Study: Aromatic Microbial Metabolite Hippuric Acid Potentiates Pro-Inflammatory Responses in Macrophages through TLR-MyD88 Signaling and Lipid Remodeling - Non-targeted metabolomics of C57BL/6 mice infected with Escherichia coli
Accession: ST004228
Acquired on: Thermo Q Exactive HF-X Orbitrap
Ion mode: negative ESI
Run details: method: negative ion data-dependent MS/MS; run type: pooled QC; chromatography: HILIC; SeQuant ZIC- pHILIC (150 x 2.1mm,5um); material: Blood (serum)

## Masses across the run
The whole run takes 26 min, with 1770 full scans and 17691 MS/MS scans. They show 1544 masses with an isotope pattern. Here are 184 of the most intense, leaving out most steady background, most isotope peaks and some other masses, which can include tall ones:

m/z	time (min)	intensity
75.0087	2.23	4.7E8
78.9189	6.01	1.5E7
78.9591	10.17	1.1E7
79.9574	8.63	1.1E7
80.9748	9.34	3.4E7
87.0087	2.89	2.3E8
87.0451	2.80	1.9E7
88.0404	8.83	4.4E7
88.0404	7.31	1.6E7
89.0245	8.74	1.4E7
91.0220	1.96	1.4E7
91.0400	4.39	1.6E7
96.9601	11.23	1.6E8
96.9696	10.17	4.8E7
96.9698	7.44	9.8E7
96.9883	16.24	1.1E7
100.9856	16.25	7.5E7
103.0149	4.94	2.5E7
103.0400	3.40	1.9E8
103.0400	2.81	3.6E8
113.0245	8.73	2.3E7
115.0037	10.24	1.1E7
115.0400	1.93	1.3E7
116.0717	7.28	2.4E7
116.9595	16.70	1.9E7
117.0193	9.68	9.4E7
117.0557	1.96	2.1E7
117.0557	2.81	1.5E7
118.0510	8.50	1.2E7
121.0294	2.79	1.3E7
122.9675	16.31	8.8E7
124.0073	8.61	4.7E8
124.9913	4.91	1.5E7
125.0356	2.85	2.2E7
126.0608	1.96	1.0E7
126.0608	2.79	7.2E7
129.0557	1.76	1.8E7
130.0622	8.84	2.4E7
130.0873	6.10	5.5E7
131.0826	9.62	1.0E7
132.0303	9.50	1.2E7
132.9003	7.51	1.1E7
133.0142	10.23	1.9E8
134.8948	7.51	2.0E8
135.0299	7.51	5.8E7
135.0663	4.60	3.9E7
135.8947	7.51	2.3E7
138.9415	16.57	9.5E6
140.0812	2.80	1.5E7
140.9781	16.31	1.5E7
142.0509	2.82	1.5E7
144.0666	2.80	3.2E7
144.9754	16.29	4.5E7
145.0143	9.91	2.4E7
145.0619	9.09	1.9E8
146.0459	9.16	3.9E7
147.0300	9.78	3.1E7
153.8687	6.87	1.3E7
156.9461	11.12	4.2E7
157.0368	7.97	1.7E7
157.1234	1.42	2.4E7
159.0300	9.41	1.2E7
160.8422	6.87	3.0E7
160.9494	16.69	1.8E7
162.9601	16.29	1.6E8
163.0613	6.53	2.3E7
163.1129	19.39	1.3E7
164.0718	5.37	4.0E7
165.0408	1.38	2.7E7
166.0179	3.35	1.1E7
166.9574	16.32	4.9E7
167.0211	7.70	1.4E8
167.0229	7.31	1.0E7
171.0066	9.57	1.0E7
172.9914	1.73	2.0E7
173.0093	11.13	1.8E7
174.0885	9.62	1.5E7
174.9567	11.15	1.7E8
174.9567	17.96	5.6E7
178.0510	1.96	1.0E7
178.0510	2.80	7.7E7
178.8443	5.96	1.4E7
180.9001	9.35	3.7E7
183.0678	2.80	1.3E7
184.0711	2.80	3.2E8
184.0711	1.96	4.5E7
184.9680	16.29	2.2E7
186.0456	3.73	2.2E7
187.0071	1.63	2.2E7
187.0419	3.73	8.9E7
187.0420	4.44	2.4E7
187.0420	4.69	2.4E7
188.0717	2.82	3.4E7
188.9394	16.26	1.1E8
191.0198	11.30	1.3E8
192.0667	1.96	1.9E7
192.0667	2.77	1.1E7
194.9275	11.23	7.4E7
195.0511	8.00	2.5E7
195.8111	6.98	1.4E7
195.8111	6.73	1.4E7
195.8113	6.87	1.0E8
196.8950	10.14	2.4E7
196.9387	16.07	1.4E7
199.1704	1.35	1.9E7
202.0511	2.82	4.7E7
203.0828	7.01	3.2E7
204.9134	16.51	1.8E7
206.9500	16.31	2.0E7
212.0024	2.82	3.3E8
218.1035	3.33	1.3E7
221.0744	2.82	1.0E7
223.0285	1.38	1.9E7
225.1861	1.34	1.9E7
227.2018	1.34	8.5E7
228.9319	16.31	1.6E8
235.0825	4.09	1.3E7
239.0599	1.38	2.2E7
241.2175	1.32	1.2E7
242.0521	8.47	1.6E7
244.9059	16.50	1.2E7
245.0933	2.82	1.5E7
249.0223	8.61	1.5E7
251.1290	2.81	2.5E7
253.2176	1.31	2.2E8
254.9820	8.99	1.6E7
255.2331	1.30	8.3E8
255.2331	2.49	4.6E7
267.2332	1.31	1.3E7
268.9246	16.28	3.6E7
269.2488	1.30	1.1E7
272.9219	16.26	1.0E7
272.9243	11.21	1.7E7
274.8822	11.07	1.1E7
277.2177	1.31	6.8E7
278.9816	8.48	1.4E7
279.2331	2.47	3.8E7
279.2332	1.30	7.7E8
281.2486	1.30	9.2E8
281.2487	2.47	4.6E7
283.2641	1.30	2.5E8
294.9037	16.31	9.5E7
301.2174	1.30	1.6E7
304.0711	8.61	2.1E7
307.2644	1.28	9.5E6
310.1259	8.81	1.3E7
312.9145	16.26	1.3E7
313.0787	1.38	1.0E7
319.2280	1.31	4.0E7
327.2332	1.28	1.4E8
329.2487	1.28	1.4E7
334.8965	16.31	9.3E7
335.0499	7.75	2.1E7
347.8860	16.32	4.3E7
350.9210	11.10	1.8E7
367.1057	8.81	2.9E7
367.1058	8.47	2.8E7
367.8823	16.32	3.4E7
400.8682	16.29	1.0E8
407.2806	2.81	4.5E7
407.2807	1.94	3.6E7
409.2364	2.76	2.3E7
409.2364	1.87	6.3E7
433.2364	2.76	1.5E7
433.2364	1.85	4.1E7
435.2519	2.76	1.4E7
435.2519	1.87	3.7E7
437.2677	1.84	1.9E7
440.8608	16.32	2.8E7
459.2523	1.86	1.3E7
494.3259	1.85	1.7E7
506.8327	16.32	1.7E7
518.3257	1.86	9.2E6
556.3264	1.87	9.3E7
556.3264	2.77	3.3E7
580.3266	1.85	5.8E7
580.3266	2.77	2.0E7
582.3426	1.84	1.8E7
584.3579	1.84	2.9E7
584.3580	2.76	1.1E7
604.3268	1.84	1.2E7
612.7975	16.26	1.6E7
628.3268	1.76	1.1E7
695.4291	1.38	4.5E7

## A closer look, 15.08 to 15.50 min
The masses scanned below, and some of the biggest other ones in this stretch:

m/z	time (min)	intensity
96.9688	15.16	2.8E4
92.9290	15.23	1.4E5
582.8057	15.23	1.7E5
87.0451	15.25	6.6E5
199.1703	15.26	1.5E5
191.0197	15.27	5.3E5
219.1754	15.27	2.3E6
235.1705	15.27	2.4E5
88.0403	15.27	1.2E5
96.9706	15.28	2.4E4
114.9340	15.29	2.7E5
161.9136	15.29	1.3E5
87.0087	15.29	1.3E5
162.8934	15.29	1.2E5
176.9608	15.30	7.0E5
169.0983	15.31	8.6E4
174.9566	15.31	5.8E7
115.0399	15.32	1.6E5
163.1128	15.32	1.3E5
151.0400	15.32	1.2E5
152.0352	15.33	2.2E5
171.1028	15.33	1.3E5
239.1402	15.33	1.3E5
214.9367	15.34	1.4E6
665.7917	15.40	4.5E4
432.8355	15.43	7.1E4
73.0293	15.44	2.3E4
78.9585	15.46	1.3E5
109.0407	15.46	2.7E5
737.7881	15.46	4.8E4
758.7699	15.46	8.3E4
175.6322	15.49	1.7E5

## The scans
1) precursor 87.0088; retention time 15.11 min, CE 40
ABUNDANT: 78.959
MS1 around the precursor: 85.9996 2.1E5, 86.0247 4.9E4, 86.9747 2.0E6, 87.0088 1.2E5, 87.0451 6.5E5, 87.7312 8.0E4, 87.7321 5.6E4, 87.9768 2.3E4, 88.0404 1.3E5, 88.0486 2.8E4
Tentative composition C3H3O3-. Some main peaks are unassigned, so the spectrum may be mixed. The spectrum may be mixed.

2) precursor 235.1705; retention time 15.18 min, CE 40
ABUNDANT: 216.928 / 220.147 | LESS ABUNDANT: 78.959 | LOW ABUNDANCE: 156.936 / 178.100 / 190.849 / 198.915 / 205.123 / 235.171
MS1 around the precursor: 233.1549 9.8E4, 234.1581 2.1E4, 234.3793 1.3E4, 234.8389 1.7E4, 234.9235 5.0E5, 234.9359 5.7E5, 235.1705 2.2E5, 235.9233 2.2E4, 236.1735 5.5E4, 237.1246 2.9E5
Composition C15H23O2-; not identified further. The spectrum may be mixed.

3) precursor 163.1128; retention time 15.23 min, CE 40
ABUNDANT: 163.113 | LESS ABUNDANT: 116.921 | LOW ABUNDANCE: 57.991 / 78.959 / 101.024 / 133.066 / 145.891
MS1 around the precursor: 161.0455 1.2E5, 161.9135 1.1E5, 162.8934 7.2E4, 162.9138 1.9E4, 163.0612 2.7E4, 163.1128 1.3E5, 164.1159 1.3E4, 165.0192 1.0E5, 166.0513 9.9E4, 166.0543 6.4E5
Tentative composition C11H15O-.

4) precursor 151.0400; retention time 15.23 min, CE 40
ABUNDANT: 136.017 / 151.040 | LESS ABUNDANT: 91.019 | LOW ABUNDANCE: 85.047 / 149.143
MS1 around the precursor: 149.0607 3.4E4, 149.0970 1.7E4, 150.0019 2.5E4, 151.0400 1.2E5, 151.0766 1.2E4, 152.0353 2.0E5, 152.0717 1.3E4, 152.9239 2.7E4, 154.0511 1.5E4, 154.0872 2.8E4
Composition C8H7O3-; not identified further. Estimated probability 1.00.
Peak assignments:
  136.017 = C7H4O3-•
  151.040 = C8H7O3- (precursor)

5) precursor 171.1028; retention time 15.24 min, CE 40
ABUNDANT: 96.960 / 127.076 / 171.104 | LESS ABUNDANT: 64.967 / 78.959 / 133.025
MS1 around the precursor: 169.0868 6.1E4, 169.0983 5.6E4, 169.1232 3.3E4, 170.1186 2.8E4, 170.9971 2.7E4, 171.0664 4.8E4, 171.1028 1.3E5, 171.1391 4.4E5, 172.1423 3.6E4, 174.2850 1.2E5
Composition C9H15O3-; not identified further. The spectrum may be mixed.

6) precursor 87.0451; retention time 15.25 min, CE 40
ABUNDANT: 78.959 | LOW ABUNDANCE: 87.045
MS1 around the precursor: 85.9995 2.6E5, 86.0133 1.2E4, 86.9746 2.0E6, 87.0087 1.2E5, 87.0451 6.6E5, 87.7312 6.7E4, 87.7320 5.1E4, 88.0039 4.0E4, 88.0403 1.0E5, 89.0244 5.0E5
Tentative composition C4H7O2-. Some main peaks are unassigned, so the spectrum may be mixed. The spectrum may be mixed.

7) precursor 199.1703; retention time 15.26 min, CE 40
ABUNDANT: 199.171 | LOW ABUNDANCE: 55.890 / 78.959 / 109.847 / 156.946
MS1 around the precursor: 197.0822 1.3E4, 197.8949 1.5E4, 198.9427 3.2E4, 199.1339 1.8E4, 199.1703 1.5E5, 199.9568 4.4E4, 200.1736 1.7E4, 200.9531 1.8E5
Tentative composition C12H23O2-.

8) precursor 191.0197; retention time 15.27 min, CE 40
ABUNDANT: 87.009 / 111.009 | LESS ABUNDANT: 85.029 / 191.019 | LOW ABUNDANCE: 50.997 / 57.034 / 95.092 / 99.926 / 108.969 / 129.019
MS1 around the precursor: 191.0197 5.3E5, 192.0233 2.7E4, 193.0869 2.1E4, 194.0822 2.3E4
Citric acid, C6H8O7, [M-H]-, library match (level 2). SMILES O=C(O)CC(O)(CC(=O)O)C(=O)O. Class: Organic acids and derivatives > Carboxylic acids and derivatives.
Peak assignments:
  57.034 = C3H5O-
  85.029 = C4H5O2-
  87.009 = C3H3O3-
  111.009 = C5H3O3- loss of CH4O4
  129.019 = C5H5O4- loss of CH2O3
  191.019 = C6H7O7- (precursor)

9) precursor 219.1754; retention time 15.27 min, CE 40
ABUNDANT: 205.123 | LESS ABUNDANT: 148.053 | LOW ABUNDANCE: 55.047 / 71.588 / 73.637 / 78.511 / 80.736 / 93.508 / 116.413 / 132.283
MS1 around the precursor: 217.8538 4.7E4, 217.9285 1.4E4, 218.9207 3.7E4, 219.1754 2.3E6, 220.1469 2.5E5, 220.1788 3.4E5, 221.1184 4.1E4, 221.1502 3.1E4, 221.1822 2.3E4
Tentative composition C15H23O-. Some main peaks are unassigned, so the spectrum may be mixed.

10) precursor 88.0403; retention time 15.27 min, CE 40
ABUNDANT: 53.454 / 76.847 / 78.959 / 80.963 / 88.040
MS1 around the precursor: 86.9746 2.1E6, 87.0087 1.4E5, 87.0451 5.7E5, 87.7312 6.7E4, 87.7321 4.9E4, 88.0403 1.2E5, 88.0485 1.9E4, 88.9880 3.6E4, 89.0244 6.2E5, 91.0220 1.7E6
Likely formula C3H7NO2 ([M-H]-, ion C3H6NO2-). Some main peaks are unassigned, so the spectrum may be mixed. The spectrum may be mixed.

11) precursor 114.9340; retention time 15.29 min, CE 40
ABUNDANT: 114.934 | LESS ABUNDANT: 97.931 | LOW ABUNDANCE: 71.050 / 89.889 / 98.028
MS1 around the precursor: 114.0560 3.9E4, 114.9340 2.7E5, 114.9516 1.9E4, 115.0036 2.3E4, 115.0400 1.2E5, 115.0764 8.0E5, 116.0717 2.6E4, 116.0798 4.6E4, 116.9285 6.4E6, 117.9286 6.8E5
Reads as inorganic or metal-containing ion. Estimated probability 0.65. The spectrum may be mixed.

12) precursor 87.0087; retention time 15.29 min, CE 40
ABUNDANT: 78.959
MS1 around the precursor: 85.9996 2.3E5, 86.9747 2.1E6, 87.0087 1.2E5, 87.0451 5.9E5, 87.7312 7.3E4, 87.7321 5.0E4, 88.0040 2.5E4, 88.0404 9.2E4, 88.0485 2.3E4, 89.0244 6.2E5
Tentative composition C3H3O3-. Some main peaks are unassigned, so the spectrum may be mixed. The spectrum may be mixed.

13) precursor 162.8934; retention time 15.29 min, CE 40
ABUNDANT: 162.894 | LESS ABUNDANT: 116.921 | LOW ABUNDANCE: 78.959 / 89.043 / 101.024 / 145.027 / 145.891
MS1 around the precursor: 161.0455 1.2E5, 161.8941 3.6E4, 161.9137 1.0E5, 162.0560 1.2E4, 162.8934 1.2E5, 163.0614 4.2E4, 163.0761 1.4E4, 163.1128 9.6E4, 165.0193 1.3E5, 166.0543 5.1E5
Reads as inorganic or metal-containing ion. Estimated probability 0.80. The spectrum may be mixed.

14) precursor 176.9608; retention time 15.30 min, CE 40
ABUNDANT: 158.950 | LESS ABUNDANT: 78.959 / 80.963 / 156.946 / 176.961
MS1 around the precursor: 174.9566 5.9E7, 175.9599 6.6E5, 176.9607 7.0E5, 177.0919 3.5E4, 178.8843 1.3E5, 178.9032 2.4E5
Reads as inorganic or metal-containing ion. Estimated probability 0.80.

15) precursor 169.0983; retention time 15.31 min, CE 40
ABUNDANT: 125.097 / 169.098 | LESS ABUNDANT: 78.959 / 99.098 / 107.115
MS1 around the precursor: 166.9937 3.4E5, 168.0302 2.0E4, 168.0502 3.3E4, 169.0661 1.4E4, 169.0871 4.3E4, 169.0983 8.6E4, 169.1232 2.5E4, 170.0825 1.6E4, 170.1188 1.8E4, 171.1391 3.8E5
Composition C8H13N2O2-; not identified further.

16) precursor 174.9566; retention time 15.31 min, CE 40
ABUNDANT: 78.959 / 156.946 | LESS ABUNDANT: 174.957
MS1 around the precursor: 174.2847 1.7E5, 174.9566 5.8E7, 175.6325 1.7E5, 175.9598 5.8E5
Likely Medronic acid, O=P(O)(O)CP(=O)(O)O (CH6O6P2, [M-H]-). Estimated probability 0.81. Class: Organic phosphonic acids and derivatives.
Candidates for CH6O6P2 [M-H]-, with the chance of each:
  Medronic acid, O=P(O)(O)CP(=O)(O)O 81%
  none of these 19%
Peak assignments:
  78.959 = O3P- metaphosphate
  156.946 = CH3O5P2- loss of H2O
  174.957 = CH5O6P2- (precursor)

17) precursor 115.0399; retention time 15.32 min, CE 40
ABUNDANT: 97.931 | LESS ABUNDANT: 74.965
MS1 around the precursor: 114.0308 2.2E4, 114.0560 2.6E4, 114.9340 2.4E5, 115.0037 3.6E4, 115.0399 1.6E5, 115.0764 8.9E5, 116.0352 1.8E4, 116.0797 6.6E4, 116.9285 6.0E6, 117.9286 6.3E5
Tentative composition C5H7O3-. Another ion of the same compound would help confirm this. The spectrum may be mixed.

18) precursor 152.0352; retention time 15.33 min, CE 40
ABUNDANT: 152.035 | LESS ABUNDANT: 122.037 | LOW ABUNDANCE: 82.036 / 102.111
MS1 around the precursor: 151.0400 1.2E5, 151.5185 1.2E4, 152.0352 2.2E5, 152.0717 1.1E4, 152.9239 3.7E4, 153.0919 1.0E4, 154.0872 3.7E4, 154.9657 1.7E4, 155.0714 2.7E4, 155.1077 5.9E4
Likely formula C7H7NO3 ([M-H]-, ion C7H6NO3-).

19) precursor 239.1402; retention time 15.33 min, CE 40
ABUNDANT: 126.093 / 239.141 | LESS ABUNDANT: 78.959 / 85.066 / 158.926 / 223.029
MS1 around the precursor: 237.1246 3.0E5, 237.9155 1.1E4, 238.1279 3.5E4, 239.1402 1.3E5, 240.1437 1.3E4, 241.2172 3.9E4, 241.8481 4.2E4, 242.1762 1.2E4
Tentative composition C12H19N2O3-. Estimated probability 0.82.
Peak assignments:
  85.066 = C5H9O-
  126.093 = C7H12NO-
  239.141 = C12H19N2O3- (precursor)

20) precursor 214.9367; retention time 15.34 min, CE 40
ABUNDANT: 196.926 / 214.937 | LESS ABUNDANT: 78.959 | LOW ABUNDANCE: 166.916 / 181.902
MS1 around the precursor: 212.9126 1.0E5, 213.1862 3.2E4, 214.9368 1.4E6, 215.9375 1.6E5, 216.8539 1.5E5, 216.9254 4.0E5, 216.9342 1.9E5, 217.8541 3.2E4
Reads as inorganic or metal-containing ion. Estimated probability 0.80.

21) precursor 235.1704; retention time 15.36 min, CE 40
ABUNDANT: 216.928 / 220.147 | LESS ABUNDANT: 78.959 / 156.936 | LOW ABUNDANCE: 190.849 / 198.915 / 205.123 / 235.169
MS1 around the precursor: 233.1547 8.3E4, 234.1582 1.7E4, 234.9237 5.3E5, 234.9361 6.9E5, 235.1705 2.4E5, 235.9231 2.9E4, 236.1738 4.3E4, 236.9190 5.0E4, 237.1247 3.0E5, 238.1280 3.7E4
Composition C15H23O2-; not identified further. The spectrum may be mixed.

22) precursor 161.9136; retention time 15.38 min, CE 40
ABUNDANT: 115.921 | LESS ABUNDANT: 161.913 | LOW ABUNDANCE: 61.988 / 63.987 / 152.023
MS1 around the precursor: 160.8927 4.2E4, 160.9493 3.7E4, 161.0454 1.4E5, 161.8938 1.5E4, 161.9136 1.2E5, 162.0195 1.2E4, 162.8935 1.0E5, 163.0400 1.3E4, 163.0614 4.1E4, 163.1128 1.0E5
Reads as inorganic or metal-containing ion. Estimated probability 0.65.

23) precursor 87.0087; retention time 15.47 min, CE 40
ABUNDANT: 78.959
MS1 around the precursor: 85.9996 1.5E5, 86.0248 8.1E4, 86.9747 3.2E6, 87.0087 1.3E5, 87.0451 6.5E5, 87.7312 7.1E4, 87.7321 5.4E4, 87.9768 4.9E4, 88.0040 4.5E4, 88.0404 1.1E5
Tentative composition C3H3O3-. Some main peaks are unassigned, so the spectrum may be mixed. The spectrum may be mixed.

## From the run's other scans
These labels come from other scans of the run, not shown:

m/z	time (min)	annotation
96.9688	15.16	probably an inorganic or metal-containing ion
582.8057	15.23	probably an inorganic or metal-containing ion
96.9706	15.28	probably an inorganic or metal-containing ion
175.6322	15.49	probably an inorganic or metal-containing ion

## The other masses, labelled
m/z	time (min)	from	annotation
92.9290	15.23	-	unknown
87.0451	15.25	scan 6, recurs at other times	tentatively C4H7O2- (the spectrum may be mixed) (perhaps background, or a peak's tail)
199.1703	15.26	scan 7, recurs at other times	tentatively C12H23O2- (perhaps background, or a peak's tail)
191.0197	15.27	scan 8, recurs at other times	putatively Citric acid, C6H8O7 [M-H]- (perhaps background, or a peak's tail)
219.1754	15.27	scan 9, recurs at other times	tentatively C15H23O- (the spectrum may be mixed) (perhaps background, or a peak's tail)
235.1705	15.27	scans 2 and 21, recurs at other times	probably C15H23O2- (the spectrum may be mixed) (perhaps background, or a peak's tail)
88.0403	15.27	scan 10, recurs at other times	probably C3H7NO2 [M-H]- (the spectrum may be mixed) (perhaps background, or a peak's tail)
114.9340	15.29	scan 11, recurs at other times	probably an inorganic or metal-containing ion (perhaps background, or a peak's tail)
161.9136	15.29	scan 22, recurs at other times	probably an inorganic or metal-containing ion (perhaps background, or a peak's tail)
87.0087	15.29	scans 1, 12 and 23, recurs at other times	tentatively C3H3O3- (the spectrum may be mixed) (perhaps background, or a peak's tail)
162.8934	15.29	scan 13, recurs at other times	probably an inorganic or metal-containing ion (perhaps background, or a peak's tail)
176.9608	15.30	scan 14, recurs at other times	probably an inorganic or metal-containing ion (perhaps background, or a peak's tail)
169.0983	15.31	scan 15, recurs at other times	probably C8H13N2O2- (perhaps background, or a peak's tail)
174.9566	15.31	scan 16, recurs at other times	likely Medronic acid, CH6O6P2 [M-H]- (perhaps background, or a peak's tail)
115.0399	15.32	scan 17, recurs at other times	tentatively C5H7O3- (the spectrum may be mixed) (perhaps background, or a peak's tail)
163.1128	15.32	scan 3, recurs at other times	tentatively C11H15O- (perhaps background, or a peak's tail)
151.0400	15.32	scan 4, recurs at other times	C8H7O3- (perhaps background, or a peak's tail)
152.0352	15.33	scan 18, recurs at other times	probably C7H7NO3 [M-H]- (perhaps background, or a peak's tail)
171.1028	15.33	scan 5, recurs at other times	probably C9H15O3- (the spectrum may be mixed) (perhaps background, or a peak's tail)
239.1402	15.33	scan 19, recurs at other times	tentatively C12H19N2O3- (perhaps background, or a peak's tail)
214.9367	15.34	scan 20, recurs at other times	probably an inorganic or metal-containing ion (perhaps background, or a peak's tail)
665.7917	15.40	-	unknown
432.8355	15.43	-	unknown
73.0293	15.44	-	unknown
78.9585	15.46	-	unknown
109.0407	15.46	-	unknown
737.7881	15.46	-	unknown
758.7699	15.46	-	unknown